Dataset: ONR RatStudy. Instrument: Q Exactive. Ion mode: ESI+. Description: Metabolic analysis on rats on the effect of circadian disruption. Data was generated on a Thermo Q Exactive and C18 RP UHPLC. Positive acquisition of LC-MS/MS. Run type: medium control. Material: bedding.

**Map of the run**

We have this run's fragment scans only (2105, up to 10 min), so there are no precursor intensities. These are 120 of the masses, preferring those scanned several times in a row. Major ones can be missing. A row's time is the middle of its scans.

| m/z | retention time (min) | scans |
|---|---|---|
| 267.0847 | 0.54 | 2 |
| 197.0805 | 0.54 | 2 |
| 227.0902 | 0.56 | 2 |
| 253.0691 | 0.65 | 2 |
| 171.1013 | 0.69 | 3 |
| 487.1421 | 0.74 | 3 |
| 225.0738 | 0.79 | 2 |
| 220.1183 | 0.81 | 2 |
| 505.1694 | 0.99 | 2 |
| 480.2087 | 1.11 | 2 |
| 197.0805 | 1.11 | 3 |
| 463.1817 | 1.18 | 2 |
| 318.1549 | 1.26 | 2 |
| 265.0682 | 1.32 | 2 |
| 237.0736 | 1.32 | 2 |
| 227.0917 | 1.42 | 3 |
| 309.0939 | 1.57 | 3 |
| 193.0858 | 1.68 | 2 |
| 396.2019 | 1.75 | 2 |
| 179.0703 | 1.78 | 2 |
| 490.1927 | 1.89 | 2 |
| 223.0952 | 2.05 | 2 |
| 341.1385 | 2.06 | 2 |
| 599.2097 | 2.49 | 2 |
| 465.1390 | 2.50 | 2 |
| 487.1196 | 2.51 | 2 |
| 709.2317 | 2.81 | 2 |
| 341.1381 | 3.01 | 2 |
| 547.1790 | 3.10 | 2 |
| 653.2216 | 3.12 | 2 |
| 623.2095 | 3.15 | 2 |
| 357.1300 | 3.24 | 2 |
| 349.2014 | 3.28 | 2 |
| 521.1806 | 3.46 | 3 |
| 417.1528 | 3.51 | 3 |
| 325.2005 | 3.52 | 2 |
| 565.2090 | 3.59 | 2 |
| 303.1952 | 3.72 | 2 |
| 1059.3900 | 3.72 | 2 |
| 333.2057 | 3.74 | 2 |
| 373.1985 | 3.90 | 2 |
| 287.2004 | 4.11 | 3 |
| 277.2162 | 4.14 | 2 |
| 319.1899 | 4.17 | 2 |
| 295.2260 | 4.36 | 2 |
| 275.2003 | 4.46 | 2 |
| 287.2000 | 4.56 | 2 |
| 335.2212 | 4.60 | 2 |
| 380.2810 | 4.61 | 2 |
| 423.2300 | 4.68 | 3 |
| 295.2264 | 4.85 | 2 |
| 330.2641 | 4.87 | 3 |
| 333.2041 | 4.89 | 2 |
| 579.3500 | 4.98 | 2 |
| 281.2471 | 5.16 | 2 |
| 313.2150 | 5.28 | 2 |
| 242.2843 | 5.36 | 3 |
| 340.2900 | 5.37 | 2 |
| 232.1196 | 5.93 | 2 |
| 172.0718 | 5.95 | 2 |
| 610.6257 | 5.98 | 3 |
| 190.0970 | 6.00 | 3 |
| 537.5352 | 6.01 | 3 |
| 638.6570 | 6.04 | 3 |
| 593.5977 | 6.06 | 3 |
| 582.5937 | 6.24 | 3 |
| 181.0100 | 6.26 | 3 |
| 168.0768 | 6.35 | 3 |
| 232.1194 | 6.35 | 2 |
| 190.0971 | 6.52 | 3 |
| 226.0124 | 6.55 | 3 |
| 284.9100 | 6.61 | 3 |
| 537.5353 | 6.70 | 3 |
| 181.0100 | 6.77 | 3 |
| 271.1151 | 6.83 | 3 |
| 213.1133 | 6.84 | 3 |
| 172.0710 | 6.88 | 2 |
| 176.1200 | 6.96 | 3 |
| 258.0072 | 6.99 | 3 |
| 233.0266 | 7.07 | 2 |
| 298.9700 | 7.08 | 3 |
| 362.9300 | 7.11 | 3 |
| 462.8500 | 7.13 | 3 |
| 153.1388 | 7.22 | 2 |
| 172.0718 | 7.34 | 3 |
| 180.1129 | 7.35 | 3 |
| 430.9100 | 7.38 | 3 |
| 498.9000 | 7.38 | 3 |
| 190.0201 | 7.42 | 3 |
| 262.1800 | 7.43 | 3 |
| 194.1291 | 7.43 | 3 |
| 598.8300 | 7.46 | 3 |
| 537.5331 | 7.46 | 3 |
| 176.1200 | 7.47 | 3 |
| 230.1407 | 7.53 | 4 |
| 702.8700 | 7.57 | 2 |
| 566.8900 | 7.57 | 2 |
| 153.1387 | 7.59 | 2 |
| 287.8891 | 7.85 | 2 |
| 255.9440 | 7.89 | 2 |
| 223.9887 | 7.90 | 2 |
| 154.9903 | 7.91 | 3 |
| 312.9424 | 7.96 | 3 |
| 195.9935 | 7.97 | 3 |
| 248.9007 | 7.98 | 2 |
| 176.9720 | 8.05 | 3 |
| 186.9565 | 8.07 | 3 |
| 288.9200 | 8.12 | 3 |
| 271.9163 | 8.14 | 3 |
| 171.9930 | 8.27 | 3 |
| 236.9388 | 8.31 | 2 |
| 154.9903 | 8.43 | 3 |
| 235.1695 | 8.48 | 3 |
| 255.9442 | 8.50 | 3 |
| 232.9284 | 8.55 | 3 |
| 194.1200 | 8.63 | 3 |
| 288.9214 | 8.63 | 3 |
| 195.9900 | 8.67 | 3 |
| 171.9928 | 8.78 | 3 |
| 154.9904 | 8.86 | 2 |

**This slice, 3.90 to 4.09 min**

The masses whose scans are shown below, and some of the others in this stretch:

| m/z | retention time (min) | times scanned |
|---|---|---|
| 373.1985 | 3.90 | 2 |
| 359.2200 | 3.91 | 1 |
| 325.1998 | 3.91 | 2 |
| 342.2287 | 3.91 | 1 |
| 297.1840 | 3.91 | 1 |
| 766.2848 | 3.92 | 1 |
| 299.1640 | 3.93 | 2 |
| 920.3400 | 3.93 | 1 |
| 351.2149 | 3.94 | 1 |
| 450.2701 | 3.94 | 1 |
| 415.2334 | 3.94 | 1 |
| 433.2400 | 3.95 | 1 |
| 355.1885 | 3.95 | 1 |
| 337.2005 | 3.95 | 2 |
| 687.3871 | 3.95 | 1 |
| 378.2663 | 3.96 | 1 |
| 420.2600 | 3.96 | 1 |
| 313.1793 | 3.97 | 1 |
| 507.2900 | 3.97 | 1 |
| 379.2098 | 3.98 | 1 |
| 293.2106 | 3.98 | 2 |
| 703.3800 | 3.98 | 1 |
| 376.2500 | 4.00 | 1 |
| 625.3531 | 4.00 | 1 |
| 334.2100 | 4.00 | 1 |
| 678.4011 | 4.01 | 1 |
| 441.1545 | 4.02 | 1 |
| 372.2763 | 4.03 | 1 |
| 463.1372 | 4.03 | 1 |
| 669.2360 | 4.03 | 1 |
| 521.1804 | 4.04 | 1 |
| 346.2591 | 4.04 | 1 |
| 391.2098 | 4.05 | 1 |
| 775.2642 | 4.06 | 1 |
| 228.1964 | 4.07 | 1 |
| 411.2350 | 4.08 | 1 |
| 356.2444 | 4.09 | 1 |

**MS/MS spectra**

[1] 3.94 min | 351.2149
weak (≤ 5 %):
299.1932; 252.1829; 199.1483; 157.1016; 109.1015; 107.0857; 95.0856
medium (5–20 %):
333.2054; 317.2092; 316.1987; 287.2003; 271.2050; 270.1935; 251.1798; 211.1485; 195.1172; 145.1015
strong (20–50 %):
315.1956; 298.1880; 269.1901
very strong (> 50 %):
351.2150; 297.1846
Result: Ion C20H31O5+, likely [M+H]+ of C20H30O5; structure open. (p = 0.94).
Assigned peaks:
- 95.0856: C7H11+
- 107.0857: C8H11+
- 109.1015: C8H13+
- 145.1015: C11H13+
- 157.1016: C12H13+ loss of C8H18O5
- 199.1483: C15H19+ loss of C5H12O5
- 251.1798: C19H23+
- 269.1901: C19H25O+
- 271.2050: C19H27O+ loss of CH4O4
- 287.2003: C19H27O2+ loss of CH2O2 + H2O
- 297.1846: C20H25O2+ loss of 3 H2O
- 315.1956: C20H27O3+ loss of 2 H2O
- 333.2054: C20H29O4+ loss of H2O
- 351.2150: C20H31O5+ (precursor)

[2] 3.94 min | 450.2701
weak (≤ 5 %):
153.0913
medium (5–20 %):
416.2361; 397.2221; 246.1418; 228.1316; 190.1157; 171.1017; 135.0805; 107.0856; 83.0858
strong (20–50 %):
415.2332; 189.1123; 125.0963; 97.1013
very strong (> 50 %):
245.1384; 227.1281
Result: Tentative composition C21H40NO9+.
Assigned peaks:
- 83.0858: C6H11+
- 97.1013: C7H13+
- 107.0856: C8H11+
- 125.0963: C8H13O+
- 135.0805: C9H11O+
- 153.0913: C9H13O2+
- 171.1017: C9H15O3+
- 189.1123: C9H17O4+
- 227.1281: C12H19O4+
- 245.1384: C12H21O5+
- 397.2221: C21H33O7+ loss of 2 H2O + NH3
- 415.2332: C21H35O8+ loss of H2O + NH3

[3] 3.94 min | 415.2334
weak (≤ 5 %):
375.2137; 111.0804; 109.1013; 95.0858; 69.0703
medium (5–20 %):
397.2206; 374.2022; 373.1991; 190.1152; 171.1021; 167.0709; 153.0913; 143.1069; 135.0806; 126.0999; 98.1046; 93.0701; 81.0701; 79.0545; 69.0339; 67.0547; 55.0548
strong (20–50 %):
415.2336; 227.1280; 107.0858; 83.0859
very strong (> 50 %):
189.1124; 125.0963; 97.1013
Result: The ion is C21H35O8+. (p = 0.94).
Assigned peaks:
- 55.0548: C4H7+
- 67.0547: C5H7+
- 69.0339: C4H5O+
- 69.0703: C5H9+
- 79.0545: C6H7+
- 81.0701: C6H9+
- 83.0859: C6H11+
- 93.0701: C7H9+
- 95.0858: C7H11+
- 97.1013: C7H13+
- 107.0858: C8H11+
- 109.1013: C8H13+
- 111.0804: C7H11O+
- 125.0963: C8H13O+
- 135.0806: C9H11O+
- 143.1069: C8H15O2+
- 153.0913: C9H13O2+
- 167.0709: C9H11O3+
- 171.1021: C9H15O3+
- 189.1124: C9H17O4+
- 227.1280: C12H19O4+ loss of C9H16O4
- 397.2206: C21H33O7+ loss of H2O
- 415.2336: C21H35O8+ (precursor)

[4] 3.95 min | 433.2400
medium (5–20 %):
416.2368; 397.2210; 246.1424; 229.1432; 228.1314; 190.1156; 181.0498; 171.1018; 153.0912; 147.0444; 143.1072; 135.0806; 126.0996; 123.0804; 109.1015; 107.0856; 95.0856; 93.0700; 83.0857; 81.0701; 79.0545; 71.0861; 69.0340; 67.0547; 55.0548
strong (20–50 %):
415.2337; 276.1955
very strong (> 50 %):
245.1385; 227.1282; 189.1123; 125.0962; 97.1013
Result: Tentative composition C21H37O9+.
Assigned peaks:
- 55.0548: C4H7+
- 67.0547: C5H7+
- 69.0340: C4H5O+
- 71.0861: C5H11+
- 79.0545: C6H7+
- 81.0701: C6H9+
- 83.0857: C6H11+
- 93.0700: C7H9+
- 95.0856: C7H11+
- 97.1013: C7H13+
- 107.0856: C8H11+
- 109.1015: C8H13+
- 123.0804: C8H11O+
- 125.0962: C8H13O+
- 135.0806: C9H11O+
- 143.1072: C8H15O2+
- 147.0444: C9H7O2+
- 153.0912: C9H13O2+
- 171.1018: C9H15O3+
- 181.0498: C9H9O4+
- 189.1123: C9H17O4+
- 227.1282: C12H19O4+
- 229.1432: C12H21O4+
- 245.1385: C12H21O5+ loss of C9H16O4
- 397.2210: C21H33O7+ loss of 2 H2O
- 415.2337: C21H35O8+ loss of H2O

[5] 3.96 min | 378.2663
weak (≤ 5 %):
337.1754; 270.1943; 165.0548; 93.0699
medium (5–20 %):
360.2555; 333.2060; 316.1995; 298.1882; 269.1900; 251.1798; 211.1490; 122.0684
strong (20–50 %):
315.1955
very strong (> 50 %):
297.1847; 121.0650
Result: Tentative composition C22H36NO4+. (p = 0.63).
Assigned peaks:
- 93.0699: C7H9+
- 121.0650: C8H9O+
- 165.0548: C9H9O3+
- 251.1798: C19H23+
- 269.1900: C19H25O+
- 297.1847: C20H25O2+
- 315.1955: C20H27O3+
- 333.2060: C20H29O4+ loss of C2H7N
- 360.2555: C22H34NO3+ loss of H2O

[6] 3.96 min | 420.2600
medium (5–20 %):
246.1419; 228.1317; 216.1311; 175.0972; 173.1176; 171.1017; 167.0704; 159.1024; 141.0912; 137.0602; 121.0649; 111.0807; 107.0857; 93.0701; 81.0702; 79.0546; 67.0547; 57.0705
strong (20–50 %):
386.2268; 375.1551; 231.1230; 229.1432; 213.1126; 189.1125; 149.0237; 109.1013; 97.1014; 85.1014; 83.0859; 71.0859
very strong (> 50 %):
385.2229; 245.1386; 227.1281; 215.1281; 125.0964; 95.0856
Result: Tentative composition C20H38NO8+.
Assigned peaks:
- 57.0705: C4H9+
- 67.0547: C5H7+
- 71.0859: C5H11+
- 79.0546: C6H7+
- 81.0702: C6H9+
- 83.0859: C6H11+
- 85.1014: C6H13+
- 93.0701: C7H9+
- 95.0856: C7H11+
- 97.1014: C7H13+
- 107.0857: C8H11+
- 109.1013: C8H13+
- 111.0807: C7H11O+
- 121.0649: C8H9O+
- 125.0964: C8H13O+
- 137.0602: C8H9O2+
- 141.0912: C8H13O2+
- 149.0237: C8H5O3+
- 159.1024: C8H15O3+
- 167.0704: C9H11O3+
- 171.1017: C9H15O3+
- 173.1176: C9H17O3+
- 175.0972: C8H15O4+
- 189.1125: C9H17O4+
- 213.1126: C11H17O4+
- 215.1281: C11H19O4+
- 227.1281: C12H19O4+ loss of C8H19NO4
- 229.1432: C12H21O4+ loss of C8H17NO4
- 231.1230: C11H19O5+ loss of C9H19NO3
- 245.1386: C12H21O5+ loss of C8H17NO3
- 385.2229: C20H33O7+ loss of H2O + NH3

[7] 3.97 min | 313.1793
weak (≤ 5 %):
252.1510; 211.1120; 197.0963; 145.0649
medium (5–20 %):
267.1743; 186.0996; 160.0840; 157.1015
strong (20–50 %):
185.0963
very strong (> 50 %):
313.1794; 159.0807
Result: Ion C20H25O3+, likely [M+H]+ of C20H24O3; structure open. (p = 0.82). Likely class: Prenol lipids.
Assigned peaks:
- 145.0649: C10H9O+ loss of C10H16O2
- 157.1015: C12H13+ loss of C8H12O3
- 159.0807: C11H11O+ loss of C9H14O2
- 185.0963: C13H13O+ loss of C7H12O2
- 197.0963: C14H13O+ loss of C6H12O2
- 211.1120: C15H15O+ loss of C5H10O2
- 267.1743: C19H23O+ loss of CH2O2
- 313.1794: C20H25O3+ (precursor)
Chance of each structure:
- C=C(C)c1ccc2c(c1)C(=O)CC1C(C)(C(=O)O)CCCC21C as [M+H]+ (in silico) 0.09
- 15-Hydroxy-7-oxodehydroabietic acid, CC(C)(O)c1ccc2c(c1)C(=O)CC1C(C)(C(=O)O)CCCC21C as [M+H-H2O]+ 0.08
- something else 0.83

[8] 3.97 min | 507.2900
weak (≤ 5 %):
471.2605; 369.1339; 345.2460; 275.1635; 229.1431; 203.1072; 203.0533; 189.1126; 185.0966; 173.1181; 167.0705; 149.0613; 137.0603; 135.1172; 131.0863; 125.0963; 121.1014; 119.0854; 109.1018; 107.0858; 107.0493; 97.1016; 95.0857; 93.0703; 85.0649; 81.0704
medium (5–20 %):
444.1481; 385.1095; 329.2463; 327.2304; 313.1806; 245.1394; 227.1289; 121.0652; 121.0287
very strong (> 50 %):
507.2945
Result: Fragments with one fitting formula: 173.1181 C9H17O3+, 135.1172 C10H15+, 131.0863 C10H11+, 121.1014 C9H13+, 121.0652 C8H9O+, 119.0854 C9H11+, 109.1018 C8H13+, 107.0858 C8H11+, 97.1016 C7H13+, 95.0857 C7H11+, 93.0703 C7H9+, 81.0704 C6H9+. Candidate ion formulas, none certain: C23H43N2O10+ 0.10.

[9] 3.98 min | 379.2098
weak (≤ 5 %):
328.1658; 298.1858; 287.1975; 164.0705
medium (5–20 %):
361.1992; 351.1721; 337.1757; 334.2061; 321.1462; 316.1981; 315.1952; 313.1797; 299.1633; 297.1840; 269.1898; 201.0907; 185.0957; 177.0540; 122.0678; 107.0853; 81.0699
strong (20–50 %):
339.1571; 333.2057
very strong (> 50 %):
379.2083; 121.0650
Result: Losses from the precursor: CH2O2 to 333.2057, CH2O2 + H2O to 315.1952. Fragments with one fitting formula: 107.0853 C8H11+, 81.0699 C6H9+.

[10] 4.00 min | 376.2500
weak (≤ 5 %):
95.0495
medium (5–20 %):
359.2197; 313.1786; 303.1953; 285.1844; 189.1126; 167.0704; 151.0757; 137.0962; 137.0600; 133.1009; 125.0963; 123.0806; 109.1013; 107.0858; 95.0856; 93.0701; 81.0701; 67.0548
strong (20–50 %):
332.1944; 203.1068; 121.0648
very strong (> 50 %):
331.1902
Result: Candidate ion formulas, none certain: C22H34NO4+ 0.58. The first would be C22H30O4 as [M+NH4]+. Under C22H34NO4+: fragment formulas: 331.1902 C20H27O4+, 313.1786 C20H25O3+, 303.1953 C19H27O3+, 285.1844 C19H25O2+, 203.1068 C13H15O2+, 189.1126 C9H17O4+, 167.0704 C9H11O3+, 151.0757 C9H11O2+, 137.0962 C9H13O+, 137.0600 C8H9O2+, 133.1009 C10H13+, 125.0963 C8H13O+, 123.0806 C8H11O+, 121.0648 C8H9O+, 109.1013 C8H13+, 107.0858 C8H11+, 95.0856 C7H11+, 95.0495 C6H7O+, 93.0701 C7H9+, 81.0701 C6H9+, 67.0548 C5H7+.

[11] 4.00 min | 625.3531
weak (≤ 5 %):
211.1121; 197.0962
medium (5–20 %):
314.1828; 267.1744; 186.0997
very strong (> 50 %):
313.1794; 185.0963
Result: Elutes with scan 7, and together they fit one molecule, C20H24O3, as [M+H]+ there and [2M+H]+ here. The ion is then C40H49O6+.
Assigned peaks:
- 185.0963: C13H13O+
- 197.0962: C14H13O+
- 211.1121: C15H15O+
- 267.1744: C19H23O+
- 313.1794: C20H25O3+

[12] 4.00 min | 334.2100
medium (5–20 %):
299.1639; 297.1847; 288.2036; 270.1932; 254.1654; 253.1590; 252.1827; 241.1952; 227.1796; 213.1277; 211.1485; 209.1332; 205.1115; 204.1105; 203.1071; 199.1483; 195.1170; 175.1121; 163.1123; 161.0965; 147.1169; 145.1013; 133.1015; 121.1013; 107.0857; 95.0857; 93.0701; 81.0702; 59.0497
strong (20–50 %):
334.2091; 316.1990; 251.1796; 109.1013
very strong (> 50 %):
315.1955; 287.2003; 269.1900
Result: Ion C20H29O4+, likely [M+H]+ of C20H28O4; structure open. What was isolated is the M+1 isotope of that ion. (p = 0.77)

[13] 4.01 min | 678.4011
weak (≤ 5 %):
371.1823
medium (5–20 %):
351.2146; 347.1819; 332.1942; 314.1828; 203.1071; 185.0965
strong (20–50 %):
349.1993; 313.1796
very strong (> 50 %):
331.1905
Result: Tentatively 15-Hydroxy-7-oxodehydroabietic acid, CC(C)(O)c1ccc2c(c1)C(=O)CC1C(C)(C(=O)O)CCCC21C or a related isomer (C20H26O4, [2M+NH4]+). Another ion of the same compound would help confirm this. (p = 0.56).
Assigned peaks:
- 185.0965: C13H13O+
- 203.1071: C13H15O2+
- 313.1796: C20H25O3+
- 331.1905: C20H27O4+
- 347.1819: C27H23+
- 349.1993: C20H29O5+

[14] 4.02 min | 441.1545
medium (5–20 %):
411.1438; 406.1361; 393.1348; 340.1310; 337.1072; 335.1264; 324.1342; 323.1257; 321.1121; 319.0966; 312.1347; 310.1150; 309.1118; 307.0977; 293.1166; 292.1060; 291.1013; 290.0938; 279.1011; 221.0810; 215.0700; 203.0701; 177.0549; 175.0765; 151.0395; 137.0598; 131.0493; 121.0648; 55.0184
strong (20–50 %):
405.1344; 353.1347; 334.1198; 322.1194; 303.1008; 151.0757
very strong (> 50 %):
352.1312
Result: Losses from the precursor: 2 H2O to 405.1344, C5H8O4 to 309.1118. Fragments with one fitting formula: 55.0184 C3H3O+.

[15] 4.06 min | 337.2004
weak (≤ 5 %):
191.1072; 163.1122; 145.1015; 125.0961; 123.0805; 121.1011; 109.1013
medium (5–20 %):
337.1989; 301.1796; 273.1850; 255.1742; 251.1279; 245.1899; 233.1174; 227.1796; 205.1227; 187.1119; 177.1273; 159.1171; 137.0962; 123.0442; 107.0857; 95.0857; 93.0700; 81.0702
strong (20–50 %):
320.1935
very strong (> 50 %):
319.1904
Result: Tentative composition C19H29O5+. (p = 0.88).
Assigned peaks:
- 81.0702: C6H9+
- 93.0700: C7H9+
- 95.0857: C7H11+
- 107.0857: C8H11+
- 109.1013: C8H13+
- 121.1011: C9H13+
- 123.0442: C7H7O2+
- 123.0805: C8H11O+
- 125.0961: C8H13O+
- 137.0962: C9H13O+
- 145.1015: C11H13+ loss of C8H16O5
- 159.1171: C12H15+ loss of C7H14O5
- 163.1122: C11H15O+ loss of C8H14O4
- 177.1273: C12H17O+ loss of C7H12O4
- 187.1119: C13H15O+ loss of C6H14O4
- 191.1072: C12H15O2+ loss of C7H14O3
- 205.1227: C13H17O2+ loss of C6H12O3
- 227.1796: C17H23+ loss of C2H6O5
- 233.1174: C14H17O3+ loss of C5H12O2
- 245.1899: C17H25O+ loss of C2H4O4
- 251.1279: C14H19O4+ loss of C5H10O
- 255.1742: C18H23O+
- 273.1850: C18H25O2+ loss of CH2O2 + H2O
- 301.1796: C19H25O3+ loss of 2 H2O
- 319.1904: C19H27O4+ loss of H2O
- 337.1989: C19H29O5+ (precursor)

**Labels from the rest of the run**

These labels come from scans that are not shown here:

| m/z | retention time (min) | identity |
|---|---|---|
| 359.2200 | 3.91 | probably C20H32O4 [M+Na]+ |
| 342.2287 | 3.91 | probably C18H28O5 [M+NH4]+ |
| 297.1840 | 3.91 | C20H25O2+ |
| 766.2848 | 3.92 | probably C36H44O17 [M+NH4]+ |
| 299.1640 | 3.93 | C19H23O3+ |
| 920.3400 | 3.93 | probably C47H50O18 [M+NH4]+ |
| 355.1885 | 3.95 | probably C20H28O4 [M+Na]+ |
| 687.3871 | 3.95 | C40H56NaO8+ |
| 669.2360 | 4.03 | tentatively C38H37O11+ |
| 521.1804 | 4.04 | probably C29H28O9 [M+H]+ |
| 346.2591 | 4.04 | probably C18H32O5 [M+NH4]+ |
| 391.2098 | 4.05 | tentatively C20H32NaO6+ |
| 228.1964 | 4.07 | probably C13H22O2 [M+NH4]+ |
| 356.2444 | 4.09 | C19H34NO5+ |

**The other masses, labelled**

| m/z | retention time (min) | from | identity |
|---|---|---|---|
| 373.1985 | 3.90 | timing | probably [M+Na]+ of the molecule that gives 351.2149 (C20H30O5) |
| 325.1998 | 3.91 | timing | probably [M+H]+ of the molecule that gives 342.2287 (C18H28O5) |
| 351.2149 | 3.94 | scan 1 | probably C20H30O5 [M+H]+ |
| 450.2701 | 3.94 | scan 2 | tentatively C21H40NO9+ |
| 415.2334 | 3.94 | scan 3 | C21H35O8+ |
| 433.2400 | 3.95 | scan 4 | tentatively C21H37O9+ |
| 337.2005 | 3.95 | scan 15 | tentatively C19H29O5+ |
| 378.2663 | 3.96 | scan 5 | tentatively C22H36NO4+ |
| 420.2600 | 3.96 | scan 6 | tentatively C20H38NO8+ |
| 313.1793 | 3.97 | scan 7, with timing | probably [M+H-H2O]+ of the molecule that gives 678.4011 (tentatively 15-Hydroxy-7-oxodehydroabietic acid or an isomer) |
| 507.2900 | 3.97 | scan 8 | unlabelled |
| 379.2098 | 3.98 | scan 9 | unlabelled |
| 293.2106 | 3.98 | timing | probably [M+H-2H2O]+ of the molecule that gives 346.2591 (C18H32O5) |
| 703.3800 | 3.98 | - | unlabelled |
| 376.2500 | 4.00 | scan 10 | unlabelled |
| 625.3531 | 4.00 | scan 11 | C40H49O6+ |
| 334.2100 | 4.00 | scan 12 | perhaps an isotope peak of C20H29O4+ |
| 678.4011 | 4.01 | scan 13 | tentatively 15-Hydroxy-7-oxodehydroabietic acid or an isomer, C20H26O4 [2M+NH4]+ |
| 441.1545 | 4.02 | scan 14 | unlabelled |
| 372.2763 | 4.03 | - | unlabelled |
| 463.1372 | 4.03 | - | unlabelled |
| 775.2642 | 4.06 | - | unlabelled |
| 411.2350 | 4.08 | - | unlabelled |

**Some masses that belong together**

- At 3.91 min, 2 masses probably come from one molecule, C18H28O5: 342.2287 [M+NH4]+ and 325.1998 [M+H]+.
- At 3.94 min, 2 masses probably come from one molecule, C20H30O5: 351.2149 [M+H]+ and 373.1985 [M+Na]+.
- At 4.01 min, 2 masses probably come from one molecule, tentatively 15-Hydroxy-7-oxodehydroabietic acid or an isomer (C20H26O4): 678.4011 [2M+NH4]+ and 313.1793 [M+H-H2O]+.
- At 4.04 min, 2 masses probably come from one molecule, C18H32O5: 346.2591 [M+NH4]+ and 293.2106 [M+H-2H2O]+.